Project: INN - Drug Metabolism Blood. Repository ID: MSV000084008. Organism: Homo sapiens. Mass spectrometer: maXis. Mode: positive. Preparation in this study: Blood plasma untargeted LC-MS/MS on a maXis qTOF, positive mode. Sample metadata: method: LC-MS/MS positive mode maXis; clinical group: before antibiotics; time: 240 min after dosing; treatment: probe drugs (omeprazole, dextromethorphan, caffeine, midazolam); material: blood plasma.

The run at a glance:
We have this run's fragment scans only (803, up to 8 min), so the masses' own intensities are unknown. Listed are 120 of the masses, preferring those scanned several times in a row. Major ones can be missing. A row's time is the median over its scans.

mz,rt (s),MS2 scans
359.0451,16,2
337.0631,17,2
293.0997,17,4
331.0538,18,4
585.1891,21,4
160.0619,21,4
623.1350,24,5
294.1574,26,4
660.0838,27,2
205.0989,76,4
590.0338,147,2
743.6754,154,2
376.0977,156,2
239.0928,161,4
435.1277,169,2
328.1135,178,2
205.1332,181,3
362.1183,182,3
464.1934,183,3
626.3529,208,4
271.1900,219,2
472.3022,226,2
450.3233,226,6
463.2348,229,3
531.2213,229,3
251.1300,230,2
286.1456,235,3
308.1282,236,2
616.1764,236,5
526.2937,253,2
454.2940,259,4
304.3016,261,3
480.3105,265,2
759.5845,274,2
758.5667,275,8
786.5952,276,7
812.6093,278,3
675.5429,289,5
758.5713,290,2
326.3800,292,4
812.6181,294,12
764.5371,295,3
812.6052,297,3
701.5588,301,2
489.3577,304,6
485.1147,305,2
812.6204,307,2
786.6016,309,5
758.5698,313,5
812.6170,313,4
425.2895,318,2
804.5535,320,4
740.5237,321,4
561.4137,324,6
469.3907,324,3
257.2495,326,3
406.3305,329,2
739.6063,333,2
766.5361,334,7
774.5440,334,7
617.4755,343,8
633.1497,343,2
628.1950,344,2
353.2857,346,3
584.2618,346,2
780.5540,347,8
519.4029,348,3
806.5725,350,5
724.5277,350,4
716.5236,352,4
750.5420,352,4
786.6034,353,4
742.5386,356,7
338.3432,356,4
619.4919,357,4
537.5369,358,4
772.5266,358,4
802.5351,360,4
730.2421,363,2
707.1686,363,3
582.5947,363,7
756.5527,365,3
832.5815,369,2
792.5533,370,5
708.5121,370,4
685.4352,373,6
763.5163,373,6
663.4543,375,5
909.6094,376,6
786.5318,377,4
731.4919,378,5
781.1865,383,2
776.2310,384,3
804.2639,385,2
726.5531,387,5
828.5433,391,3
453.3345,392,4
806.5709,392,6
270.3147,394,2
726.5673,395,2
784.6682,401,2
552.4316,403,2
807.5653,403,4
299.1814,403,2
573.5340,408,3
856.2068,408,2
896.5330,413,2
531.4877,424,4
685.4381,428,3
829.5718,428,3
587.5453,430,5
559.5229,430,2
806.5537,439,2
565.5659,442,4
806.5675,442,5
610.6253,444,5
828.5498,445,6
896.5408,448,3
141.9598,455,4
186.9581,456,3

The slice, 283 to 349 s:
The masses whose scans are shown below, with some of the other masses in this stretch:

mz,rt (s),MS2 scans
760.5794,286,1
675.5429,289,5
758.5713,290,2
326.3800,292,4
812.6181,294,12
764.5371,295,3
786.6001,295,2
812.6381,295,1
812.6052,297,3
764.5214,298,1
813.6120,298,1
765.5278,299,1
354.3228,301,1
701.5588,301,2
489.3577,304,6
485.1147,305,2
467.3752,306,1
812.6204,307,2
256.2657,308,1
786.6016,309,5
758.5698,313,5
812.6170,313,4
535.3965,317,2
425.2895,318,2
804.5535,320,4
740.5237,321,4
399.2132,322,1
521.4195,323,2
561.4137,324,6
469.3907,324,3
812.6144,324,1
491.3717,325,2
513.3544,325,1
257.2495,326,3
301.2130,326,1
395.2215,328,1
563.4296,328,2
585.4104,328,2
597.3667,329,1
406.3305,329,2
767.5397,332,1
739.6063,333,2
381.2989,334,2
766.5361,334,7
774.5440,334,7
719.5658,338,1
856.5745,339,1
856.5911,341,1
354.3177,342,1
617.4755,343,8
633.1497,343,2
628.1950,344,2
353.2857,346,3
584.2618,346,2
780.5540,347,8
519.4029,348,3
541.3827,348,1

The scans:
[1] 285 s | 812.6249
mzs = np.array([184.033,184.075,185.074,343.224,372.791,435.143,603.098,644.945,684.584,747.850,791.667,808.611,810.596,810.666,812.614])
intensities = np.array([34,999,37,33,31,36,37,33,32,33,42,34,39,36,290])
Probably PC 38:3, C46H86NO8P, as [M+H]+. This scan alone may not settle the call.

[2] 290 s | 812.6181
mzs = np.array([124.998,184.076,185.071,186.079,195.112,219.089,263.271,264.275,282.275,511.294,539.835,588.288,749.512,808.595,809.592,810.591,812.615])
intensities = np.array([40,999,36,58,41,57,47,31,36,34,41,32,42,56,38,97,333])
Probably PC 38:3, C46H86NO8P, as [M+H]+.
Peak assignments:
  812.615 precursor
  263.271 C19H35+
  195.112 C8H20O3P+
  184.076 C12H10NO+
  124.998 C2H6O4P+

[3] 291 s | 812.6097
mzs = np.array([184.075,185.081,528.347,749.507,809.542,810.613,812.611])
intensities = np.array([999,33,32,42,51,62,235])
A weak lead: PC 38:3, C46H86NO8P, [M+H]+.

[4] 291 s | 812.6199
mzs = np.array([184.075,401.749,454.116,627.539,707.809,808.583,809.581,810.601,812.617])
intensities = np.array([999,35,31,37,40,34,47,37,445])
Likely formula C46H86NO8P ([M+H]+, ion C46H87NO8P+). Likely class: Glycerophospholipids.

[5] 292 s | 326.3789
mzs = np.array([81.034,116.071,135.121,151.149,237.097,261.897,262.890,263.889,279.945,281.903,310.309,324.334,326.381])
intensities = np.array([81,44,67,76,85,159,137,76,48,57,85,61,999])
Best ion formula, uncertain: C22H48N+. This scan alone may not settle the call.

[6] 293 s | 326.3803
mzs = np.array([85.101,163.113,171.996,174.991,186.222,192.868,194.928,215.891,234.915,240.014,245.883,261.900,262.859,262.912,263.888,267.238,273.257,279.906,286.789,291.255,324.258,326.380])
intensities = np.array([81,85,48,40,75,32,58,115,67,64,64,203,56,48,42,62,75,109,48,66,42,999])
Best ion formula, uncertain: C22H48N+. This scan alone may not settle the call.

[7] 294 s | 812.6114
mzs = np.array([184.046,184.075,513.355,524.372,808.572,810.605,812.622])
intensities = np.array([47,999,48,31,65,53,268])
Likely formula C46H86NO8P ([M+H]+, ion C46H87NO8P+).
Peak assignments:
  812.622 precursor
  513.355 C25H54O8P+

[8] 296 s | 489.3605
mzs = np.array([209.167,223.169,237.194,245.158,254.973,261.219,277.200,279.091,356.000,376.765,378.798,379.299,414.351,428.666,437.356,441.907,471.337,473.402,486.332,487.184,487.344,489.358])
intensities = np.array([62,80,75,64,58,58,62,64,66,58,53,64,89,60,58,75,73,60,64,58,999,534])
Best ion formula, uncertain: C30H49O5+. This scan alone may not settle the call.

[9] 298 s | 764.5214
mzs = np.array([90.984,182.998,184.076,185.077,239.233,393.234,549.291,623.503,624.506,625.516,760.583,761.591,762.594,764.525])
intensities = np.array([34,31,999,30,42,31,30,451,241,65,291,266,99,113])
The ion is best explained as C43H75NO8P+.
Peak assignments:
  764.525 precursor
  623.503 C41H67O4+
  184.076 C12H10NO+

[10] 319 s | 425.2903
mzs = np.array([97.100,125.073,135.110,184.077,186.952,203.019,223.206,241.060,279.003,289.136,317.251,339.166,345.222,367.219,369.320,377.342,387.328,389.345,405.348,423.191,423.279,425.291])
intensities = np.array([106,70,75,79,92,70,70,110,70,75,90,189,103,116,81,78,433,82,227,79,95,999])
Small ions: 97.100 C7H13+.

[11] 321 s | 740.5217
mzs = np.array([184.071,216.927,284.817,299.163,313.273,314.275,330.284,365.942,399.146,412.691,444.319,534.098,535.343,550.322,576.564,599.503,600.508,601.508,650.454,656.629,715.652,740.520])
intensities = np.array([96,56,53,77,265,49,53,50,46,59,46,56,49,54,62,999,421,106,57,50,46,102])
Composition C41H75NO8P+; not identified further. Likely class: Glycerophospholipids.
Peak assignments:
  740.520 precursor
  650.454 C37H65NO6P+ (loss of C4H10O2)
  599.503 C39H67O4+
  535.343 C27H52O8P+
  444.319 C24H47NO4P+
  313.273 C19H37O3+

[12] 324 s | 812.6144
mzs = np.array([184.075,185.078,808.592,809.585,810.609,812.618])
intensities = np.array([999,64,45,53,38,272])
Lipid PC 38:3 (C46H86NO8P, [M+H]+); chains and positions are not fixed.

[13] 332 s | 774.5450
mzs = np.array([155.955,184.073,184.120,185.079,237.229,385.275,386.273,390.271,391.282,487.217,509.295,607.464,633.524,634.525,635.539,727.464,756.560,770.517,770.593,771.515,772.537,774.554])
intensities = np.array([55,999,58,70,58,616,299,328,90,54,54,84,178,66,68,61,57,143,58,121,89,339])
Best ion formula, uncertain: C45H77NO7P+. Likely class: Glycerophospholipids.
Peak assignments:
  633.524 C43H69O3+
  391.282 C24H39O4+
  184.073 C5H15NO4P+

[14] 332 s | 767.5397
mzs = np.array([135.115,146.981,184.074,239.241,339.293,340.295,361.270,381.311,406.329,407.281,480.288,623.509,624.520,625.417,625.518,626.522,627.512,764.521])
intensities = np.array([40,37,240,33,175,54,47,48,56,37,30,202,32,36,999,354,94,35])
Best ion formula, uncertain: C43H77NO8P+. The selected precursor is its M+1 isotope peak.

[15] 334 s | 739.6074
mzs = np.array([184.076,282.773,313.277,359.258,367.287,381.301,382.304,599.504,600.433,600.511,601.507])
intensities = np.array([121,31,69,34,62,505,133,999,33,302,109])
Composition C42H84NaO8+; not identified further. This scan alone may not settle the call.

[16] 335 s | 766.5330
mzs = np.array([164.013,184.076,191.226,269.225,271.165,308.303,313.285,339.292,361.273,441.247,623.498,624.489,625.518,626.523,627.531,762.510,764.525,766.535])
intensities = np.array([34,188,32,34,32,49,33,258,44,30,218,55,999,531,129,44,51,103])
Composition C43H77NO8P+; not identified further. Likely class: Glycerophospholipids.
Peak assignments:
  766.535 precursor
  626.523 C37H73NO4P+
  625.518 C41H69O4+
  361.273 C23H37O3+
  184.076 C12H10NO+

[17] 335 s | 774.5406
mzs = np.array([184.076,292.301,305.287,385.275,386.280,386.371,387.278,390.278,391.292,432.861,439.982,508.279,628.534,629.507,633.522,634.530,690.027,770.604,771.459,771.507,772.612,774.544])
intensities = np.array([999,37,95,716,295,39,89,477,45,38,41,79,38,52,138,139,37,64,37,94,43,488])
Composition C45H77NO7P+; not identified further.
Peak assignments:
  774.544 precursor
  634.530 C39H73NO3P+
  508.279 C27H43NO6P+
  305.287 C21H37O+

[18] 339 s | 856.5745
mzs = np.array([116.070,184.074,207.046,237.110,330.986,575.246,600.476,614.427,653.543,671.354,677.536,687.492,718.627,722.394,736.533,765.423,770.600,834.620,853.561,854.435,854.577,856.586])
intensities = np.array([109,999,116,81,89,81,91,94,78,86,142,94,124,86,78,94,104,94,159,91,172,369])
Best ion formula, uncertain: C48H84NNaO8P+. Another ion of the same compound would help confirm this.
Peak assignments:
  856.586 precursor
  718.627 C45H84NO5+
  116.070 C5H10NO2+

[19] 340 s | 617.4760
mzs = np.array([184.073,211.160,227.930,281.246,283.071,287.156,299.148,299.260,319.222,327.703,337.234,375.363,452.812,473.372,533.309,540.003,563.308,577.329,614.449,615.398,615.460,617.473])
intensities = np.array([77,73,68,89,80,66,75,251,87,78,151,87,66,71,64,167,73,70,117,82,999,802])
Best ion formula, uncertain: C36H66NaO6+. This scan alone may not settle the call.

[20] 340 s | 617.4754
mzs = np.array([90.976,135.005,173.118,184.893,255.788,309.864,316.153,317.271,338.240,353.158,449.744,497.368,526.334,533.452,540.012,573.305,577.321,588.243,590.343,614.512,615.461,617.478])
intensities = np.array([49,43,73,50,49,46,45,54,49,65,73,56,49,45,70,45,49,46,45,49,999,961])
Best ion formula, uncertain: C36H66NaO6+. This scan alone may not settle the call.

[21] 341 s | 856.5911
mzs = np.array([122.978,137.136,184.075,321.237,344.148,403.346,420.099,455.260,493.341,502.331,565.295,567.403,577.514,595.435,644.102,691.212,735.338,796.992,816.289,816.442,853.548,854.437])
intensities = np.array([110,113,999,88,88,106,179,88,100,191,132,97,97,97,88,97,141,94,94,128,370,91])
Best ion formula, uncertain: C48H84NNaO8P+. Another ion of the same compound would help confirm this.

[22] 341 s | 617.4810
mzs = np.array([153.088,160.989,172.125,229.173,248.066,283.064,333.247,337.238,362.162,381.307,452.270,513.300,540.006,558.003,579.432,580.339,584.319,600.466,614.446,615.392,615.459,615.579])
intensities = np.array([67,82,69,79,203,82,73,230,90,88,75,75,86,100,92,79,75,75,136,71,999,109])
Best ion formula, uncertain: C36H66NaO6+. This scan alone may not settle the call.

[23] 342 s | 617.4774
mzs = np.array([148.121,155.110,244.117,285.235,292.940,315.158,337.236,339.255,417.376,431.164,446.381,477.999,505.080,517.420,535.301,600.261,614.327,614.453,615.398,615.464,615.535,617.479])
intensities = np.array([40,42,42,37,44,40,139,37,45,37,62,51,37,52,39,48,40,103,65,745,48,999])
Best ion formula, uncertain: C36H66NaO6+. This scan alone may not settle the call.

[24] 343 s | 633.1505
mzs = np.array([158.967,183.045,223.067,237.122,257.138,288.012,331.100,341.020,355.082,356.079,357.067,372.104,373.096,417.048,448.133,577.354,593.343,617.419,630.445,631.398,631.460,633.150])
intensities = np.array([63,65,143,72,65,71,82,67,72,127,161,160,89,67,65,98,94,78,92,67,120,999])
Best ion formula, uncertain: C27H30NaO16+. Another ion of the same compound would help confirm this.

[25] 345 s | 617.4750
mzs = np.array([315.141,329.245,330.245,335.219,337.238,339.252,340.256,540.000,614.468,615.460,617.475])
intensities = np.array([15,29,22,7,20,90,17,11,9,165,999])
Likely formula C36H66O6 ([M+Na]+, ion C36H66NaO6+).

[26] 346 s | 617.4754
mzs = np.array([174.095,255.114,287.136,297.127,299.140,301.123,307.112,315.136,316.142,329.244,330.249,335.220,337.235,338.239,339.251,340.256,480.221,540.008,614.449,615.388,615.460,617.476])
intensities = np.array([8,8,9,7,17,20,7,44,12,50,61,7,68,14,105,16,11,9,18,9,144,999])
Likely formula C36H66O6 ([M+Na]+, ion C36H66NaO6+).

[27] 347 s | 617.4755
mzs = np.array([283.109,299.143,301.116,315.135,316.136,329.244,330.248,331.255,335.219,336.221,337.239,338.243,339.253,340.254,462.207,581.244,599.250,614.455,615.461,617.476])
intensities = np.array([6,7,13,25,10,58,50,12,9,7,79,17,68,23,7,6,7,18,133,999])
Likely formula C36H66O6 ([M+Na]+, ion C36H66NaO6+).

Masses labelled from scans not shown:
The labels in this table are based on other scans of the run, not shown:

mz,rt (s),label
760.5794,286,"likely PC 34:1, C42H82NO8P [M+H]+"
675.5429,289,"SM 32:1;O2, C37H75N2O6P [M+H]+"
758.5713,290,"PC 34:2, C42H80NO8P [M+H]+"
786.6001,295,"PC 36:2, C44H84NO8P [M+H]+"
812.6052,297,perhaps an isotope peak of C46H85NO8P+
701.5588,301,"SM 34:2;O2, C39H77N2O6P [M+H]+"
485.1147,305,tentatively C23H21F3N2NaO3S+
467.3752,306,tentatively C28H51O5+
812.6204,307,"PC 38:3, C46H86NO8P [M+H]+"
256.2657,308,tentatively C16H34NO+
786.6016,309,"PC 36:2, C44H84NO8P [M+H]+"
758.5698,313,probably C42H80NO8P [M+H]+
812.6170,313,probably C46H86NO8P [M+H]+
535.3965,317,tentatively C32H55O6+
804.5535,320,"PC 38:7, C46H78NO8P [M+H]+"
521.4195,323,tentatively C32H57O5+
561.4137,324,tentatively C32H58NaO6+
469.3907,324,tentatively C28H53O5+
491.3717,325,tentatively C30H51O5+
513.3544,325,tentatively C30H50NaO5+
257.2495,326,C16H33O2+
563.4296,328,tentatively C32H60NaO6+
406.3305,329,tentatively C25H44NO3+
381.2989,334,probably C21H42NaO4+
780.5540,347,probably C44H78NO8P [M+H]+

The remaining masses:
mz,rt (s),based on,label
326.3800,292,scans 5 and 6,tentatively C22H48N+
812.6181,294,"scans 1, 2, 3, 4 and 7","likely PC 38:3, C46H86NO8P [M+H]+"
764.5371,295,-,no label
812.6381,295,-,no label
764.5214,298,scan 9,C43H75NO8P+
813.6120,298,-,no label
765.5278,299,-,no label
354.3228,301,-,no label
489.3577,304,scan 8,tentatively C30H49O5+
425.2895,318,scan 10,no label
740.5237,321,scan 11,C41H75NO8P+
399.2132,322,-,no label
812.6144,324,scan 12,"PC 38:3, C46H86NO8P [M+H]+"
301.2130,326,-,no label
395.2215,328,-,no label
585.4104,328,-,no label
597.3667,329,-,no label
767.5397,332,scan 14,perhaps an isotope peak of C43H77NO8P+
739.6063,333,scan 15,probably C42H84NaO8+
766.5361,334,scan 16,C43H77NO8P+
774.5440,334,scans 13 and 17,tentatively C45H77NO7P+
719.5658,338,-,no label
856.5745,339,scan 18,tentatively C48H84NNaO8P+
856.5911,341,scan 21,tentatively C48H84NNaO8P+
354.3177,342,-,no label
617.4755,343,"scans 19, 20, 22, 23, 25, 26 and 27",probably C36H66O6 [M+Na]+
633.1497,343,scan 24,tentatively C27H30NaO16+
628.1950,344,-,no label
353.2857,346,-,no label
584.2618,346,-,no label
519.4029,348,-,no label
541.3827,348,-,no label